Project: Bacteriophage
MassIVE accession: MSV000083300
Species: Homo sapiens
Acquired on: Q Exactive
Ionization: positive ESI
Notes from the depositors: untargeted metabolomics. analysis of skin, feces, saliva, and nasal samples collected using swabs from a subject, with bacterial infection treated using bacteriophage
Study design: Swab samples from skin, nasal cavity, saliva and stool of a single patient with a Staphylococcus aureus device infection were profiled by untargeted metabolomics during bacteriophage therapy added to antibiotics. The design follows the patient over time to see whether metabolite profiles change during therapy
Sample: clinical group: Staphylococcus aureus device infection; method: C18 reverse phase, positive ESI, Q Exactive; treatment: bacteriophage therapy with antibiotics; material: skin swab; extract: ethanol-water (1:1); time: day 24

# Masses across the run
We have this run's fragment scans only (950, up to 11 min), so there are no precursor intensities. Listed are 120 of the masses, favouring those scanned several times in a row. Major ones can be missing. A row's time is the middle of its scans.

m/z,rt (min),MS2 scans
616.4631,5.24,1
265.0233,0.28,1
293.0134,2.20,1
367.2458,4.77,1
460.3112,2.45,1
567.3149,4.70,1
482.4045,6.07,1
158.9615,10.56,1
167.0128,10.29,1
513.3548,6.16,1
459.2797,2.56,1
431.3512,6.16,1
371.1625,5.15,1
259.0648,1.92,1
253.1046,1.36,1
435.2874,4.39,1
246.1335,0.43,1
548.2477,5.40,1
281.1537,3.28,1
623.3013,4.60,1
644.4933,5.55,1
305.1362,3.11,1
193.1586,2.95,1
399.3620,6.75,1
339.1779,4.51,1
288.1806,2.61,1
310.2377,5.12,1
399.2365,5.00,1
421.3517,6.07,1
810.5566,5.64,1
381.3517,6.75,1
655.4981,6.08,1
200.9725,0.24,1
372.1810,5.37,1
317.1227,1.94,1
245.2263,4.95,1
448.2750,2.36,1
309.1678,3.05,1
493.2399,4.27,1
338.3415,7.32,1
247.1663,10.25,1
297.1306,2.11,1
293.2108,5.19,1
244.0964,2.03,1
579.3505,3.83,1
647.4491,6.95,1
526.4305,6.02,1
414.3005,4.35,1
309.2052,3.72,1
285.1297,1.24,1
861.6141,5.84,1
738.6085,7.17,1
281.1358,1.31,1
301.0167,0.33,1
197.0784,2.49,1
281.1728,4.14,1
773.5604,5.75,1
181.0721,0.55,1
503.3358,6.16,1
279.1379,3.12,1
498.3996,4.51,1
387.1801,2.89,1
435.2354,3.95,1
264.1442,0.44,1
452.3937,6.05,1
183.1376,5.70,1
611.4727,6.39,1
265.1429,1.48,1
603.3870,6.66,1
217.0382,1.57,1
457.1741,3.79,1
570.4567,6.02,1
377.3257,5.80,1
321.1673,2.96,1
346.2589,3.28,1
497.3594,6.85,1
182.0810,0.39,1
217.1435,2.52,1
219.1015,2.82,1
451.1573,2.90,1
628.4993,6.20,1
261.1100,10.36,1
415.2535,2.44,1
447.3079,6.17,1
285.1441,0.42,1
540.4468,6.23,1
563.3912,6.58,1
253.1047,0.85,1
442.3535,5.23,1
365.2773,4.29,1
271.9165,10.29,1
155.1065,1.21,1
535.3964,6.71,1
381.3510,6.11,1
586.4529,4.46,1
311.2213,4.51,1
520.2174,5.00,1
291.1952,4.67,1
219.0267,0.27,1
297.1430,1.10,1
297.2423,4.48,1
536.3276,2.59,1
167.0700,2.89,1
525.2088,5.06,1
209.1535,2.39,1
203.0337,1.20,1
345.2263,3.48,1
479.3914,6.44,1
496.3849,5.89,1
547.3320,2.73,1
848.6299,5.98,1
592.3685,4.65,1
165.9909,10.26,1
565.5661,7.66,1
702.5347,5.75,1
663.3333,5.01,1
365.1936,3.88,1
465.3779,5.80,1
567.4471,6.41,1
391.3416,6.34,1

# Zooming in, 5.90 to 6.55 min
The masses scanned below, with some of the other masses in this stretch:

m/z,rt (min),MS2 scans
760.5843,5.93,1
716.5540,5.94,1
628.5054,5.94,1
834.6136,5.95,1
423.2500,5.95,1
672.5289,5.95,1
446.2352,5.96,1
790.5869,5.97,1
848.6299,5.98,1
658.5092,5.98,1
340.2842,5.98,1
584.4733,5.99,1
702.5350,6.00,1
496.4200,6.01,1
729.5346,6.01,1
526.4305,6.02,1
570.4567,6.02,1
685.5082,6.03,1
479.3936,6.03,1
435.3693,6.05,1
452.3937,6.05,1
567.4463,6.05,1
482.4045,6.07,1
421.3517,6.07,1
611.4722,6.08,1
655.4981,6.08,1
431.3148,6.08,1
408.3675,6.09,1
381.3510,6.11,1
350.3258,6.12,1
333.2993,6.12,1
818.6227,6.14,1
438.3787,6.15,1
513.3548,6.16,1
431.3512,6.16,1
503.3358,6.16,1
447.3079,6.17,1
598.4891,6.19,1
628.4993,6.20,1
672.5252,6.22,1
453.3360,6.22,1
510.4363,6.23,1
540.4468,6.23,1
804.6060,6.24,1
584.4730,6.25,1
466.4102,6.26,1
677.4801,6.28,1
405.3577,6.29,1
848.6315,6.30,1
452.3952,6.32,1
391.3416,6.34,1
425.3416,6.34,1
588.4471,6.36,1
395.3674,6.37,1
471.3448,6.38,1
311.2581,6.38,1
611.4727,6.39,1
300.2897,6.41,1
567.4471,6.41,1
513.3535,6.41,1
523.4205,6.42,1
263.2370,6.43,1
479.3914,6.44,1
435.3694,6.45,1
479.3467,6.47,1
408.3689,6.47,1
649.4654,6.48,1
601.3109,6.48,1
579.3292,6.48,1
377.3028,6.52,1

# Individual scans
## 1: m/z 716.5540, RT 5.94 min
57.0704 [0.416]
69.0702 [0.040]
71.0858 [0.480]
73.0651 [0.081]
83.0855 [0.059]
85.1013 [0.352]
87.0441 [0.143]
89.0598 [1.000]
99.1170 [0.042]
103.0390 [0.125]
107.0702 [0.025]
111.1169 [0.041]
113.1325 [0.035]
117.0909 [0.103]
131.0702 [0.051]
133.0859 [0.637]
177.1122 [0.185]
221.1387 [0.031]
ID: Tentatively CCCCCCCCCCCCCCOCCOCCOCCOCCOCCOCCOCCOCCOCCOCCOCCO or a related isomer (C36H74O12, [M+NH4]+). Likely class: Organooxygen compounds.
Peaks:
  57.0704: C4H9+
  69.0702: C5H9+
  71.0858: C5H11+
  73.0651: C4H9O+
  83.0855: C6H11+
  85.1013: C6H13+
  87.0441: C4H7O2+
  89.0598: C4H9O2+
  99.1170: C7H15+
  103.0390: C4H7O3+
  111.1169: C8H15+
  117.0909: C6H13O2+
  131.0702: C6H11O3+
  133.0859: C6H13O3+
  177.1122: C8H17O4+

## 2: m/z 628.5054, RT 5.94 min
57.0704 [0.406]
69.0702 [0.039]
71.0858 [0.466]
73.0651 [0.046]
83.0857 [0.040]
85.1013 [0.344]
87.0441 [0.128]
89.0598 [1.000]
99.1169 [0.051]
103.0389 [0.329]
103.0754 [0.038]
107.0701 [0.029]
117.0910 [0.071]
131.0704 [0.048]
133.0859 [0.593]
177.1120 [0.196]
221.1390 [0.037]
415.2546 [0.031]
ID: Fragments with one fitting formula: 133.0859 C6H13O3+, 117.0910 C6H13O2+, 103.0389 C4H7O3+, 99.1169 C7H15+, 89.0598 C4H9O2+, 87.0441 C4H7O2+, 85.1013 C6H13+, 71.0858 C5H11+, 57.0704 C4H9+. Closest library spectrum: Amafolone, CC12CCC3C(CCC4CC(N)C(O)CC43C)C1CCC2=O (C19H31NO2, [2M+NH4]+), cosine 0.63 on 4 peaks; too weak to name it.

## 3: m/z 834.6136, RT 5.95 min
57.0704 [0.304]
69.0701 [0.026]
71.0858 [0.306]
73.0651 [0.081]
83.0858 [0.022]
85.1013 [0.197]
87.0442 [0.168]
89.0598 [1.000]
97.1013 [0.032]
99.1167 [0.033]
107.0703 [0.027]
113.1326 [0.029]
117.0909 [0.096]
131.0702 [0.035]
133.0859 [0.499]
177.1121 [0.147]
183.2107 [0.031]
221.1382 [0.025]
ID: Ion C41H88NO15+, likely [M+NH4]+ of C41H84O15; structure open. Likely class: Organooxygen compounds.
Ranked candidates for C41H84O15 [M+NH4]+:
  CCCCCCCCCCCCCOCCOCCOCCOCCOCCOCCOCCOCCOCCOCCOCCOCCOCCOCCO: 0.28
  CC(C)CCCCCCCCCCOCCOCCOCCOCCOCCOCCOCCOCCOCCOCCOCCOCCOCCOCCO: 0.06
  other: 0.66
Peaks:
  57.0704: C4H9+
  71.0858: C5H11+
  73.0651: C4H9O+
  85.1013: C6H13+
  87.0442: C4H7O2+
  89.0598: C4H9O2+
  117.0909: C6H13O2+
  133.0859: C6H13O3+
  177.1121: C8H17O4+

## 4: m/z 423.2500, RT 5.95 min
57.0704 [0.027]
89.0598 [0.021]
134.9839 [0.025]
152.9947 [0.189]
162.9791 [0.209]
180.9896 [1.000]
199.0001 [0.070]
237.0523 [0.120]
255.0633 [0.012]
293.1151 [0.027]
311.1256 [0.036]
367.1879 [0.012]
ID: [M+H]+ of C20H39O7P, probably dibutyl 2-dibutoxyphosphorylbutanedioate, CCCCOC(=O)CC(C(=O)OCCCC)P(=O)(OCCCC)OCCCC.
Ranked candidates for C20H39O7P [M+H]+:
  dibutyl 2-dibutoxyphosphorylbutanedioate, CCCCOC(=O)CC(C(=O)OCCCC)P(=O)(OCCCC)OCCCC: 0.75
  other: 0.25
Peaks:
  152.9947: C3H6O5P+
  162.9791: C4H4O5P+
  180.9896: C4H6O6P+
  199.0001: C4H8O7P+
  237.0523: C8H14O6P+

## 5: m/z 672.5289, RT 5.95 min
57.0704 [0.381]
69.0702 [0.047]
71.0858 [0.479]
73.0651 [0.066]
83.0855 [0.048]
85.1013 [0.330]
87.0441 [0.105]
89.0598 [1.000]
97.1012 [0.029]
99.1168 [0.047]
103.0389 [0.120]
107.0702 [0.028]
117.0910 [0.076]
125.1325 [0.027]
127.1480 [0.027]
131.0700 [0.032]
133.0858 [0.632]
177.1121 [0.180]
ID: Fragments with one fitting formula: 133.0858 C6H13O3+, 117.0910 C6H13O2+, 103.0389 C4H7O3+, 89.0598 C4H9O2+, 87.0441 C4H7O2+, 85.1013 C6H13+, 73.0651 C4H9O+, 71.0858 C5H11+, 57.0704 C4H9+.

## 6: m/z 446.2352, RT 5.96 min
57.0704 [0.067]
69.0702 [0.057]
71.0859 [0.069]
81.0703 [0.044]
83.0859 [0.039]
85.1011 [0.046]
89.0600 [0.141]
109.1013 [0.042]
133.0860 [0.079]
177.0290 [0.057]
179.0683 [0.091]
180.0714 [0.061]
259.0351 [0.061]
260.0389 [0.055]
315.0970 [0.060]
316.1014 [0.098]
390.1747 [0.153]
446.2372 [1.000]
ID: Ion C20H39NaO7P+, likely [M+Na]+ of C20H39O7P; structure open. The selected precursor is its M+1 isotope peak.

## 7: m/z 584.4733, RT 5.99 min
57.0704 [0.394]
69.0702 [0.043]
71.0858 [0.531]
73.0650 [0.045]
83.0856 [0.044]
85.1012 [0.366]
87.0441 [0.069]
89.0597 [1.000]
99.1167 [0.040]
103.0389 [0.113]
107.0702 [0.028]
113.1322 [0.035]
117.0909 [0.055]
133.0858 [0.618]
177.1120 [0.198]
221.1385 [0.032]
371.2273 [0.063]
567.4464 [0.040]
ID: Tentatively CCCCCCCCCCCCCCOCCOCCOCCOCCOCCOCCOCCOCCO or a related isomer (C30H62O9, [M+NH4]+). Likely class: Organooxygen compounds.
Peaks:
  57.0704: C4H9+
  69.0702: C5H9+
  71.0858: C5H11+
  73.0650: C4H9O+
  83.0856: C6H11+
  85.1012: C6H13+
  87.0441: C4H7O2+
  89.0597: C4H9O2+
  99.1167: C7H15+
  103.0389: C4H7O3+
  117.0909: C6H13O2+
  133.0858: C6H13O3+
  177.1120: C8H17O4+
  371.2273: C16H35O9+
  567.4464: C30H63O9+ loss of NH3

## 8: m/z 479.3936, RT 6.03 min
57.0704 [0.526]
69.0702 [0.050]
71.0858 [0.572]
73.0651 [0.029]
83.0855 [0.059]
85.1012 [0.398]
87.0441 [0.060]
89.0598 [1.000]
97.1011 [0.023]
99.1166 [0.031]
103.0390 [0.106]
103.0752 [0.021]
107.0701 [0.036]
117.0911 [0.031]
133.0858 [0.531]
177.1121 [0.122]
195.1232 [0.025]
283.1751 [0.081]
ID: Tentatively 3,6,9,12,15,18-Hexaoxadotriacontan-1-ol, CCCCCCCCCCCCCCOCCOCCOCCOCCOCCOCCO or a related isomer (C26H54O7, [M+H]+). Likely class: Organooxygen compounds.
Peaks:
  57.0704: C4H9+
  69.0702: C5H9+
  71.0858: C5H11+
  83.0855: C6H11+
  85.1012: C6H13+
  87.0441: C4H7O2+
  103.0390: C4H7O3+
  283.1751: C12H27O7+

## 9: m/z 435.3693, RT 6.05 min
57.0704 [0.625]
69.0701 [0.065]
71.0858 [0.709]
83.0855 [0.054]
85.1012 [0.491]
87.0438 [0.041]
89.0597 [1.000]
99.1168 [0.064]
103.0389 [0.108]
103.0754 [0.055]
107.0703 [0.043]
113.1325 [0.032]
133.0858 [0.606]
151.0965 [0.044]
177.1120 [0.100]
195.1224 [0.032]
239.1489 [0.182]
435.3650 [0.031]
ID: Tentatively CCCCCCCCCCCCCCOCCOCCOCCOCCOCCO or a related isomer (C24H50O6, [M+H]+). Likely class: Organooxygen compounds.
Peaks:
  57.0704: C4H9+
  69.0701: C5H9+
  71.0858: C5H11+
  83.0855: C6H11+
  85.1012: C6H13+
  87.0438: C4H7O2+
  99.1168: C7H15+
  103.0389: C4H7O3+
  103.0754: C5H11O2+
  107.0703: C4H11O3+
  151.0965: C6H15O4+
  239.1489: C10H23O6+
  435.3650: C24H51O6+ (precursor)

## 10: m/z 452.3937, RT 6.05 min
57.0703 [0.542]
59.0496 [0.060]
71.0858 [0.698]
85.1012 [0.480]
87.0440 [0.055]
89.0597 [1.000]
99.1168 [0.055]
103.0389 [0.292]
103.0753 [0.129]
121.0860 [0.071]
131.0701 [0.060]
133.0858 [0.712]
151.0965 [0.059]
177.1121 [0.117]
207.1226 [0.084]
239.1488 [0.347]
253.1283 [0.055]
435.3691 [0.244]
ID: Tentatively CCCCCCCCCCCCCCOCCOCCOCCOCCOCCO or a related isomer (C24H50O6, [M+NH4]+). Likely class: Organooxygen compounds.
Peaks:
  57.0703: C4H9+
  59.0496: C3H7O+
  71.0858: C5H11+
  85.1012: C6H13+
  87.0440: C4H7O2+
  99.1168: C7H15+
  103.0389: C4H7O3+
  103.0753: C5H11O2+
  121.0860: C5H13O3+
  131.0701: C6H11O3+
  151.0965: C6H15O4+
  207.1226: C9H19O5+
  239.1488: C10H23O6+
  435.3691: C24H51O6+ loss of NH3

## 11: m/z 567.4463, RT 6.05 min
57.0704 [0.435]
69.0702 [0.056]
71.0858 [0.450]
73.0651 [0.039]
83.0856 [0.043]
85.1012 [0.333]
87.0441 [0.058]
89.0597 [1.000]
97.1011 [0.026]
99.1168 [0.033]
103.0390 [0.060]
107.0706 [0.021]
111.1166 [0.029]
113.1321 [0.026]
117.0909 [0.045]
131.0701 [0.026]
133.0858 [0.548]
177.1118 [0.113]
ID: Elutes with scan 7, and the two masses fit one molecule, C30H62O9, as [M+NH4]+ there and [M+H]+ here. Tentatively CCCCCCCCCCCCCCOCCOCCOCCOCCOCCOCCOCCOCCO or a related isomer (C30H62O9, [M+H]+). Likely class: Organooxygen compounds.
Peaks:
  57.0704: C4H9+
  69.0702: C5H9+
  71.0858: C5H11+
  83.0856: C6H11+
  85.1012: C6H13+
  87.0441: C4H7O2+
  89.0597: C4H9O2+
  103.0390: C4H7O3+
  117.0909: C6H13O2+
  133.0858: C6H13O3+
  177.1118: C8H17O4+

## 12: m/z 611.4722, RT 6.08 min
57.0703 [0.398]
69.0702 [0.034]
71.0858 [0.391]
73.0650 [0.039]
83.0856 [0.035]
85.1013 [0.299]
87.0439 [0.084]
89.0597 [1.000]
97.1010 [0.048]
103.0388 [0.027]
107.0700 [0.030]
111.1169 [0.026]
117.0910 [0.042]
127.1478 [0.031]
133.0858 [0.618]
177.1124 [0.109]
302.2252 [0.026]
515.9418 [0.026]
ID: Tentatively CCCCCCCCCCCCCCOCCOCCOCCOCCOCCOCCOCCOCCOCCO or a related isomer (C32H66O10, [M+H]+). Likely class: Organooxygen compounds.
Peaks:
  57.0703: C4H9+
  71.0858: C5H11+
  85.1013: C6H13+
  87.0439: C4H7O2+
  89.0597: C4H9O2+
  97.1010: C7H13+
  117.0910: C6H13O2+
  133.0858: C6H13O3+
  177.1124: C8H17O4+

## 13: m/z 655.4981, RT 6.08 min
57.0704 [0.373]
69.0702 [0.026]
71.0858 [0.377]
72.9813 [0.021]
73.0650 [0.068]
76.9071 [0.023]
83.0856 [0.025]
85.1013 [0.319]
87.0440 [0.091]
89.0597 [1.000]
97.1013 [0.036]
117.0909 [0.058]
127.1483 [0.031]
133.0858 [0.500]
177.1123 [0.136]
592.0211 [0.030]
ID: Tentatively CCCCCCCCCCCCCCOCCOCCOCCOCCOCCOCCOCCOCCOCCOCCO or a related isomer (C34H70O11, [M+H]+). Likely class: Organooxygen compounds.
Peaks:
  57.0704: C4H9+
  71.0858: C5H11+
  73.0650: C4H9O+
  85.1013: C6H13+
  87.0440: C4H7O2+
  89.0597: C4H9O2+
  117.0909: C6H13O2+
  133.0858: C6H13O3+
  177.1123: C8H17O4+

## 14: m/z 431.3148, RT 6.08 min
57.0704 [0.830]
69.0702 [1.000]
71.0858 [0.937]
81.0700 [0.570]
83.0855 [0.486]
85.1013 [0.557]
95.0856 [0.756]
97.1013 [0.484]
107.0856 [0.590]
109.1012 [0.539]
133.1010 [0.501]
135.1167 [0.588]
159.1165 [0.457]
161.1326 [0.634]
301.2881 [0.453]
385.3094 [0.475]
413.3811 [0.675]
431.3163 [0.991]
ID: Composition C27H43O4+; not identified further.
Peaks:
  57.0704: C4H9+
  69.0702: C5H9+
  71.0858: C5H11+
  81.0700: C6H9+
  83.0855: C6H11+
  85.1013: C6H13+
  95.0856: C7H11+
  97.1013: C7H13+
  107.0856: C8H11+
  109.1012: C8H13+
  133.1010: C10H13+
  135.1167: C10H15+
  159.1165: C12H15+
  161.1326: C12H17+
  301.2881: C22H37+
  385.3094: C26H41O2+ loss of CH2O2
  431.3163: C27H43O4+ (precursor)

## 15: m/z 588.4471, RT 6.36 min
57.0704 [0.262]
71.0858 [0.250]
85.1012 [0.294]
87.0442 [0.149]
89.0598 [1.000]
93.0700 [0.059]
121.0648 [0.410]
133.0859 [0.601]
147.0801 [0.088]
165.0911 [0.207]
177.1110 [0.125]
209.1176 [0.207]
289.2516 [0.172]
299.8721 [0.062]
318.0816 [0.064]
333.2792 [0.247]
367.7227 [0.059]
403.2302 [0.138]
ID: Tentatively CCCCCCCCCCCCc1ccc(OCCOCCOCCOCCOCCOCCOCCO)cc1 or a related isomer (C32H58O8, [M+NH4]+).
Ranked candidates for C32H58O8 [M+NH4]+:
  CCCCCCCCCCCCc1ccc(OCCOCCOCCOCCOCCOCCOCCO)cc1: 0.09
  CCCCCCCCCCC(C)c1ccc(OCCOCCOCCOCCOCCOCCOCCO)cc1 (in silico): 0.03
  other: 0.88
Peaks:
  57.0704: C4H9+
  71.0858: C5H11+
  85.1012: C6H13+
  87.0442: C4H7O2+
  93.0700: C7H9+
  121.0648: C8H9O+
  147.0801: C10H11O+
  165.0911: C10H13O2+
  209.1176: C12H17O3+
  289.2516: C20H33O+

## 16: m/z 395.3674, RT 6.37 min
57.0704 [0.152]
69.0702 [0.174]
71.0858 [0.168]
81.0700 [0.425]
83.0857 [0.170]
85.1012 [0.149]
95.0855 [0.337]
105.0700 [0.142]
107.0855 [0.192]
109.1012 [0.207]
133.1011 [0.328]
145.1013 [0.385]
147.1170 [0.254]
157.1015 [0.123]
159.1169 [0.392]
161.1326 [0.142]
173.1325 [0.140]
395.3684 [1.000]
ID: Ion C29H47+, likely [M+H-2H2O]+ of C29H50O2; structure open. Likely class: Steroids and steroid derivatives.
Peaks:
  57.0704: C4H9+
  69.0702: C5H9+
  71.0858: C5H11+
  81.0700: C6H9+
  83.0857: C6H11+
  85.1012: C6H13+
  95.0855: C7H11+
  105.0700: C8H9+
  107.0855: C8H11+
  109.1012: C8H13+
  133.1011: C10H13+
  145.1013: C11H13+
  147.1170: C11H15+
  157.1015: C12H13+
  159.1169: C12H15+
  161.1326: C12H17+
  173.1325: C13H17+
  395.3684: C29H47+ (precursor)

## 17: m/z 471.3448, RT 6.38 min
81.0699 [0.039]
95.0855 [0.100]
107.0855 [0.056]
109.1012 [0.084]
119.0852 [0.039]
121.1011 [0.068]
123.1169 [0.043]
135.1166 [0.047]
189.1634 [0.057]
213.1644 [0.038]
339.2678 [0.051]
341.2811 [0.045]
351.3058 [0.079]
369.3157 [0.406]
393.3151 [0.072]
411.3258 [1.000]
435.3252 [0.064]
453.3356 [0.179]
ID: Precursor loses H2O to 453.3356. Fragments with one fitting formula: 121.1011 C9H13+, 109.1012 C8H13+, 107.0855 C8H11+, 95.0855 C7H11+. Tentative formulas, best first: C28H48NaO4+, score 0.14.

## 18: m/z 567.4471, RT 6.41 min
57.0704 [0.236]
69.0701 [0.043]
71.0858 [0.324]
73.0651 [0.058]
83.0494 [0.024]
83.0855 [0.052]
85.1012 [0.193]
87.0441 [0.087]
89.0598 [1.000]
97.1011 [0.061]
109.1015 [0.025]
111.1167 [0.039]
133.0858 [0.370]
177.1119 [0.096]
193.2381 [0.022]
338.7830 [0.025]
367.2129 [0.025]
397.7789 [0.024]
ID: Tentatively CCCCCCCCCCCCCCOCCOCCOCCOCCOCCOCCOCCOCCO or a related isomer (C30H62O9, [M+H]+). Likely class: Organooxygen compounds.
Peaks:
  57.0704: C4H9+
  69.0701: C5H9+
  71.0858: C5H11+
  73.0651: C4H9O+
  83.0855: C6H11+
  85.1012: C6H13+
  87.0441: C4H7O2+
  89.0598: C4H9O2+
  97.1011: C7H13+
  133.0858: C6H13O3+
  177.1119: C8H17O4+

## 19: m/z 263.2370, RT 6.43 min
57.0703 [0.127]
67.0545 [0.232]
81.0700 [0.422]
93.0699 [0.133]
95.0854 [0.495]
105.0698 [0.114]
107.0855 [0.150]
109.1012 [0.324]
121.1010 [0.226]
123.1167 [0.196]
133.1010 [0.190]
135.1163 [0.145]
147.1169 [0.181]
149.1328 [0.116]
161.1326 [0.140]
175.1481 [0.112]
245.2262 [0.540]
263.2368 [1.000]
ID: Composition C18H31O+; not identified further. Likely class: Fatty Acyls.
Peaks:
  57.0703: C4H9+
  67.0545: C5H7+
  81.0700: C6H9+
  93.0699: C7H9+
  95.0854: C7H11+
  105.0698: C8H9+
  107.0855: C8H11+
  109.1012: C8H13+
  121.1010: C9H13+
  123.1167: C9H15+
  133.1010: C10H13+
  135.1163: C10H15+
  147.1169: C11H15+
  149.1328: C11H17+
  161.1326: C12H17+
  175.1481: C13H19+ loss of C5H12O
  245.2262: C18H29+ loss of H2O
  263.2368: C18H31O+ (precursor)

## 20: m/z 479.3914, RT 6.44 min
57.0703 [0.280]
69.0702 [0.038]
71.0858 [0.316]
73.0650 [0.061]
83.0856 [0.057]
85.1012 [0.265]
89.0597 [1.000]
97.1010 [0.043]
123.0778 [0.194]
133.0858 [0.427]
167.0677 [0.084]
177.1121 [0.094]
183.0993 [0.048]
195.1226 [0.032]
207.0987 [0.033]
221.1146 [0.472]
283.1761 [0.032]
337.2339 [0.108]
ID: Fragments with one fitting formula: 133.0858 C6H13O3+, 89.0597 C4H9O2+, 85.1012 C6H13+, 83.0856 C6H11+, 73.0650 C4H9O+, 71.0858 C5H11+, 57.0703 C4H9+.

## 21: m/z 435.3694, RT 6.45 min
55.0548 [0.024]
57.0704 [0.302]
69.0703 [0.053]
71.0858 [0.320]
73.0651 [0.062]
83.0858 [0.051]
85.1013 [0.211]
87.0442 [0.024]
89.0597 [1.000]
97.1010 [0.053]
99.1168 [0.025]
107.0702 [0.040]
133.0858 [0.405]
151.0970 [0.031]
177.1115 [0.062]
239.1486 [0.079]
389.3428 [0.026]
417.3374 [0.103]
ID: Tentatively CCCCCCCCCCCCCCOCCOCCOCCOCCOCCO or a related isomer (C24H50O6, [M+H]+). Likely class: Organooxygen compounds.
Peaks:
  57.0704: C4H9+
  69.0703: C5H9+
  71.0858: C5H11+
  73.0651: C4H9O+
  83.0858: C6H11+
  85.1013: C6H13+
  97.1010: C7H13+
  107.0702: C4H11O3+
  239.1486: C10H23O6+

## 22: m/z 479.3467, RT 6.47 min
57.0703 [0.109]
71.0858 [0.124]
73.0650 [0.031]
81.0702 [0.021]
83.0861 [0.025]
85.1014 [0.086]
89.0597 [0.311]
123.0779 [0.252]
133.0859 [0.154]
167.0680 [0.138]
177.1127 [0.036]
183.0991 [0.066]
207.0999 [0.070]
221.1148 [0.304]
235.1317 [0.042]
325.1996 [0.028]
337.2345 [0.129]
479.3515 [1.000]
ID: Fragments with one fitting formula: 133.0859 C6H13O3+, 89.0597 C4H9O2+, 85.1014 C6H13+, 81.0702 C6H9+, 73.0650 C4H9O+, 71.0858 C5H11+, 57.0703 C4H9+.

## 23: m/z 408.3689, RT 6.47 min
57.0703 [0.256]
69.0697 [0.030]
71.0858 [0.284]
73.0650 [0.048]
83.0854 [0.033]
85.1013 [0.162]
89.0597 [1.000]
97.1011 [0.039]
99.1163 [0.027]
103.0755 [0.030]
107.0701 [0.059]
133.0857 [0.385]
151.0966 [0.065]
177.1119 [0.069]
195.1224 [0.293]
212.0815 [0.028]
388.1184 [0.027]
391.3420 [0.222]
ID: Tentatively 2-[2-[2-(2-tetradecoxyethoxy)ethoxy]ethoxy]ethanol, CCCCCCCCCCCCCCOCCOCCOCCOCCO or a related isomer (C22H46O5, [M+NH4]+). Likely class: Organooxygen compounds.
Peaks:
  57.0703: C4H9+
  71.0858: C5H11+
  73.0650: C4H9O+
  85.1013: C6H13+
  107.0701: C4H11O3+
  151.0966: C6H15O4+
  195.1224: C8H19O5+
  391.3420: C22H47O5+ loss of NH3

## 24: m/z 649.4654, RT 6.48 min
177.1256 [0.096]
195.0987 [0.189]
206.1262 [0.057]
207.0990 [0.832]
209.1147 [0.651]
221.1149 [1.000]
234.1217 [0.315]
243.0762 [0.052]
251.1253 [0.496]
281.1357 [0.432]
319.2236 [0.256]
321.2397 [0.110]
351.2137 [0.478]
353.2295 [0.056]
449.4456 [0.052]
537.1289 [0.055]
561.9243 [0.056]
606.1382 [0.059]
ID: Ion C36H66NaO8+, likely [M+Na]+ of C36H66O8; structure open. Likely class: Fatty Acyls. A better scan would help confirm this.
Peaks:
  177.1256: C10H18NaO+
  195.0987: C9H16NaO3+
  207.0990: C10H16NaO3+
  209.1147: C10H18NaO3+
  221.1149: C11H18NaO3+
  251.1253: C12H20NaO4+
  281.1357: C13H22NaO5+
  319.2236: C18H32NaO3+
  321.2397: C18H34NaO3+
  351.2137: C18H32NaO5+
  353.2295: C18H34NaO5+

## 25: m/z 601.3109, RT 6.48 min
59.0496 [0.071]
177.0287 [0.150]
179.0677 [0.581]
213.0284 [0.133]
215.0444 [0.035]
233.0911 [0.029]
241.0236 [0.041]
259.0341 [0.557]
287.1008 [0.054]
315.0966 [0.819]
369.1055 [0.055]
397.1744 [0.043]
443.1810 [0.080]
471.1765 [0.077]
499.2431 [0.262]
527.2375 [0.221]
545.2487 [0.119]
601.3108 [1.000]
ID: Ion C28H51NaO10P+, likely [M+Na]+ of C28H51O10P; structure open.
Peaks:
  59.0496: C3H7O+
  177.0287: C4H11NaO4P+
  179.0677: C8H12NaO3+
  213.0284: C7H11NaO4P+
  215.0444: C7H13NaO4P+
  241.0236: C8H11NaO5P+
  259.0341: C8H13NaO6P+
  315.0966: C12H21NaO6P+
  397.1744: C18H31NaO6P+
  443.1810: C19H33NaO8P+
  471.1765: C20H33NaO9P+
  499.2431: C23H41NaO8P+
  527.2375: C24H41NaO9P+ loss of C4H10O
  545.2487: C24H43NaO10P+ loss of C4H8
  601.3108: C28H51NaO10P+ (precursor)

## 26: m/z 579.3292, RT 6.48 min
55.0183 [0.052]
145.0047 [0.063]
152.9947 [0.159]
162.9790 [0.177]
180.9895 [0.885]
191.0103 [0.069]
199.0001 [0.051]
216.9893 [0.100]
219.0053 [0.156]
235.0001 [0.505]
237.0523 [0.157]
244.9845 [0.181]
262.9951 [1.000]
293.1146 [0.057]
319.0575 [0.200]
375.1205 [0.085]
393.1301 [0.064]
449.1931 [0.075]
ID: Elutes with scan 25, and together they fit one molecule, C28H51O10P, as [M+Na]+ there and [M+H]+ here. That would make the ion C28H52O10P+.
Peaks:
  55.0183: C3H3O+
  145.0047: C5H6O3P+
  152.9947: C3H6O5P+
  162.9790: C4H4O5P+
  180.9895: C4H6O6P+
  191.0103: C6H8O5P+
  199.0001: C4H8O7P+
  216.9893: C7H6O6P+
  219.0053: C7H8O6P+
  235.0001: C7H8O7P+
  237.0523: C8H14O6P+
  244.9845: C8H6O7P+
  262.9951: C8H8O8P+
  293.1146: C12H22O6P+
  393.1301: C16H26O9P+
  449.1931: C20H34O9P+

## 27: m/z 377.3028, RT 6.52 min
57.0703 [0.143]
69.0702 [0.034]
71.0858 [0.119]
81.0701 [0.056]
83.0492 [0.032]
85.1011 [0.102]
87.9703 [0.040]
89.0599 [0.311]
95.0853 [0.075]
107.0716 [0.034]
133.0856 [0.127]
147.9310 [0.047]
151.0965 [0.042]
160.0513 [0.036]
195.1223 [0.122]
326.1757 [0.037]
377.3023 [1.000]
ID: Ion C22H42NaO3+, likely [M+Na]+ of C22H42O3; structure open. This ion alone may not settle the call.
Peaks:
  57.0703: C4H9+
  69.0702: C5H9+
  71.0858: C5H11+
  81.0701: C6H9+
  83.0492: C5H7O+
  85.1011: C6H13+
  95.0853: C7H11+
  377.3023: C22H42NaO3+ (precursor)

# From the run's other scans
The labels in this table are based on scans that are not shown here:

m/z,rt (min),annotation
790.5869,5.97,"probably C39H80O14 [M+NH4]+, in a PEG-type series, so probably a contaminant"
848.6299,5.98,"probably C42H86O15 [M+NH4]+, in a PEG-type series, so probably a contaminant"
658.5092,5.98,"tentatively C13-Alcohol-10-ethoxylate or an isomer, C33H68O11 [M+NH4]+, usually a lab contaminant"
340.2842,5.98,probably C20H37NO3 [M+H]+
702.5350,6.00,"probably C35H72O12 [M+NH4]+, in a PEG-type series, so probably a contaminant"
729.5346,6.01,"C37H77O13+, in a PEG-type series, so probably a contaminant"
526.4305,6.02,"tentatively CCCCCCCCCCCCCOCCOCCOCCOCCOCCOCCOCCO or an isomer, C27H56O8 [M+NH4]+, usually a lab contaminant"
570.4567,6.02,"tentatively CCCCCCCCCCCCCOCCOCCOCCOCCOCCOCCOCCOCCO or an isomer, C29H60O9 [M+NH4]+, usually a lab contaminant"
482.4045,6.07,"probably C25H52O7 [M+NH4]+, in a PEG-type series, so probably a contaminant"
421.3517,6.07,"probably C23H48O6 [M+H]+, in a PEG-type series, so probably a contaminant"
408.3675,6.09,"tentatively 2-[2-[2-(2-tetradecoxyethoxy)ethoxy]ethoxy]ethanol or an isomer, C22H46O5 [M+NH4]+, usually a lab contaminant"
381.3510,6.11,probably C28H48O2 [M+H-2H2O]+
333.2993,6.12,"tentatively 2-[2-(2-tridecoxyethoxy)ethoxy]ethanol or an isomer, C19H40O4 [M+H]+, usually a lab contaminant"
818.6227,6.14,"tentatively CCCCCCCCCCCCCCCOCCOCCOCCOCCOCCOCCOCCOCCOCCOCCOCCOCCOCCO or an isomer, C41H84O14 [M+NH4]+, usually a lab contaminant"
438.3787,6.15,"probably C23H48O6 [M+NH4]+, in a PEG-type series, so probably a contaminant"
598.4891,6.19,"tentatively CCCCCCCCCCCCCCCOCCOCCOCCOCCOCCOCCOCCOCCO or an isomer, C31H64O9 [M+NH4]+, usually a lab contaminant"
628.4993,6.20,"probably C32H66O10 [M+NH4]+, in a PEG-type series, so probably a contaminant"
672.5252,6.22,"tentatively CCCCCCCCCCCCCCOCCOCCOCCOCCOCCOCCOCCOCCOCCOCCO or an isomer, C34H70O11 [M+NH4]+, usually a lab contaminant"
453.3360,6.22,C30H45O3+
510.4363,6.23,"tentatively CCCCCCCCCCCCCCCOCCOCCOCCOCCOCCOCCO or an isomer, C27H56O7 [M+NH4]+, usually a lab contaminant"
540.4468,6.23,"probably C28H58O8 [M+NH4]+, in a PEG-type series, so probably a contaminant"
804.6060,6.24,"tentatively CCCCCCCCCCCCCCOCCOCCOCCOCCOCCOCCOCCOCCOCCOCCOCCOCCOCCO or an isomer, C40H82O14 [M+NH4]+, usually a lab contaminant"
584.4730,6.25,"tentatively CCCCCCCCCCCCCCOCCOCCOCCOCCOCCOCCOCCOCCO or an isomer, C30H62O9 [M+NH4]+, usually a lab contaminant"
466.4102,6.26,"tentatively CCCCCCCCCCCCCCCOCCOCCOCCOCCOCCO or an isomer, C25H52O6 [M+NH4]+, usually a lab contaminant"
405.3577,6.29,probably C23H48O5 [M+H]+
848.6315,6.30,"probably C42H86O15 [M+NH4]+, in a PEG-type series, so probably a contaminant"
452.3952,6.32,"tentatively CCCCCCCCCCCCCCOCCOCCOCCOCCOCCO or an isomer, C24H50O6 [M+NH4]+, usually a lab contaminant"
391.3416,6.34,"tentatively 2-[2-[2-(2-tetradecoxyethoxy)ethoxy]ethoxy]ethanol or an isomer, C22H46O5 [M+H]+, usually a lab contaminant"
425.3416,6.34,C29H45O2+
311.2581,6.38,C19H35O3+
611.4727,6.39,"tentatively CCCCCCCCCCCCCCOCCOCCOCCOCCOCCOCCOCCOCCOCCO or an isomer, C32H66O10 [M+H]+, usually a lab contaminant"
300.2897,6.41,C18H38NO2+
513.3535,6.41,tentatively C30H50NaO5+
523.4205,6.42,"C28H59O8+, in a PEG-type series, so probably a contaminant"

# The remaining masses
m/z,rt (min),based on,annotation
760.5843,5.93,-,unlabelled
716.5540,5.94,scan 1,"tentatively CCCCCCCCCCCCCCOCCOCCOCCOCCOCCOCCOCCOCCOCCOCCOCCO or an isomer, C36H74O12 [M+NH4]+, usually a lab contaminant"
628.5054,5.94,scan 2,unlabelled
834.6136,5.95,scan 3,"probably C41H84O15 [M+NH4]+, in a PEG-type series, so probably a contaminant"
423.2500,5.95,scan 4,"likely dibutyl 2-dibutoxyphosphorylbutanedioate, C20H39O7P [M+H]+, usually a lab contaminant"
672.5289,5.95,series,"likely a PEG-type polymer or detergent, one of a series with steps of C2H4O"
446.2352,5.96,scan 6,perhaps an isotope peak of C20H39NaO7P+
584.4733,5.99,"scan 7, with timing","probably [M+NH4]+ of the molecule that gives 567.4463 (tentatively CCCCCCCCCCCCCCOCCOCCOCCOCCOCCOCCOCCOCCO or an isomer), usually a lab contaminant"
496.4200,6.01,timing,"probably [M+NH4]+ of the molecule that gives 479.3936 (tentatively 3,6,9,12,15,18-Hexaoxadotriacontan-1-ol or an isomer), usually a lab contaminant"
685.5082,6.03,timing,"probably [M+H]+ of the molecule that gives 702.5350 (C35H72O12), in a PEG-type series, so probably a contaminant"
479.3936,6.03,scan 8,"tentatively 3,6,9,12,15,18-Hexaoxadotriacontan-1-ol or an isomer, C26H54O7 [M+H]+, usually a lab contaminant"
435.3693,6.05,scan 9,"tentatively CCCCCCCCCCCCCCOCCOCCOCCOCCOCCO or an isomer, C24H50O6 [M+H]+, usually a lab contaminant"
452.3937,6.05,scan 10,"tentatively CCCCCCCCCCCCCCOCCOCCOCCOCCOCCO or an isomer, C24H50O6 [M+NH4]+, usually a lab contaminant"
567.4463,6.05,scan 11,"tentatively CCCCCCCCCCCCCCOCCOCCOCCOCCOCCOCCOCCOCCO or an isomer, C30H62O9 [M+H]+, usually a lab contaminant"
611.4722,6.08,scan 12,"tentatively CCCCCCCCCCCCCCOCCOCCOCCOCCOCCOCCOCCOCCOCCO or an isomer, C32H66O10 [M+H]+, usually a lab contaminant"
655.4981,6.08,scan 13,"tentatively CCCCCCCCCCCCCCOCCOCCOCCOCCOCCOCCOCCOCCOCCOCCO or an isomer, C34H70O11 [M+H]+, usually a lab contaminant"
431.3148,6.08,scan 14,C27H43O4+
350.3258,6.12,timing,"probably [M+NH4]+ of the molecule that gives 333.2993 (tentatively 2-[2-(2-tridecoxyethoxy)ethoxy]ethanol or an isomer), usually a lab contaminant"
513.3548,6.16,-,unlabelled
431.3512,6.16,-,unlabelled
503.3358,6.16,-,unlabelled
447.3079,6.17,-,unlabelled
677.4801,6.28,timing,"probably [M+Na]+ of the molecule that gives 672.5252 (C34H70O11), usually a lab contaminant"
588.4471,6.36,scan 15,"tentatively CCCCCCCCCCCCc1ccc(OCCOCCOCCOCCOCCOCCOCCO)cc1 or an isomer, C32H58O8 [M+NH4]+, usually a lab contaminant"
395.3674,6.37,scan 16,probably C29H50O2 [M+H-2H2O]+
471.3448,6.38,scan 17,unlabelled
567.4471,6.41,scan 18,"tentatively CCCCCCCCCCCCCCOCCOCCOCCOCCOCCOCCOCCOCCO or an isomer, C30H62O9 [M+H]+, usually a lab contaminant"
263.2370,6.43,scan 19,C18H31O+
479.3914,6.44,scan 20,unlabelled
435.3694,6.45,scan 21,"tentatively CCCCCCCCCCCCCCOCCOCCOCCOCCOCCO or an isomer, C24H50O6 [M+H]+, usually a lab contaminant"
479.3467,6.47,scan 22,unlabelled
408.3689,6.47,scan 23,"tentatively 2-[2-[2-(2-tetradecoxyethoxy)ethoxy]ethoxy]ethanol or an isomer, C22H46O5 [M+NH4]+, usually a lab contaminant"
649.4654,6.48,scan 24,probably C36H66O8 [M+Na]+
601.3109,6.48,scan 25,probably C28H51O10P [M+Na]+
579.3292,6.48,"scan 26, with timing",probably [M+H]+ of the molecule that gives 601.3109 (C28H51O10P)
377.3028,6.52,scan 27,probably C22H42O3 [M+Na]+

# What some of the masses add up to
- At 6.00 min, 2 masses probably come from one molecule, C35H72O12, in a PEG-type series, so probably a contaminant: 702.5350 [M+NH4]+ and 685.5082 [M+H]+.
- At 6.03 min, 2 masses probably come from one molecule, tentatively 3,6,9,12,15,18-Hexaoxadotriacontan-1-ol or an isomer (C26H54O7), usually a lab contaminant: 479.3936 [M+H]+ and 496.4200 [M+NH4]+.
- At 6.05 min, 2 masses probably come from one molecule, tentatively CCCCCCCCCCCCCCOCCOCCOCCOCCOCCOCCOCCOCCO or an isomer (C30H62O9), usually a lab contaminant: 567.4463 [M+H]+ and 584.4733 [M+NH4]+.
- At 6.12 min, 2 masses probably come from one molecule, tentatively 2-[2-(2-tridecoxyethoxy)ethoxy]ethanol or an isomer (C19H40O4), usually a lab contaminant: 333.2993 [M+H]+ and 350.3258 [M+NH4]+.
- At 6.22 min, 2 masses probably come from one molecule, tentatively CCCCCCCCCCCCCCOCCOCCOCCOCCOCCOCCOCCOCCOCCOCCO or an isomer (C34H70O11), usually a lab contaminant: 672.5252 [M+NH4]+ and 677.4801 [M+Na]+.
- At 6.48 min, 2 masses probably come from one molecule, C28H51O10P: 601.3109 [M+Na]+ and 579.3292 [M+H]+.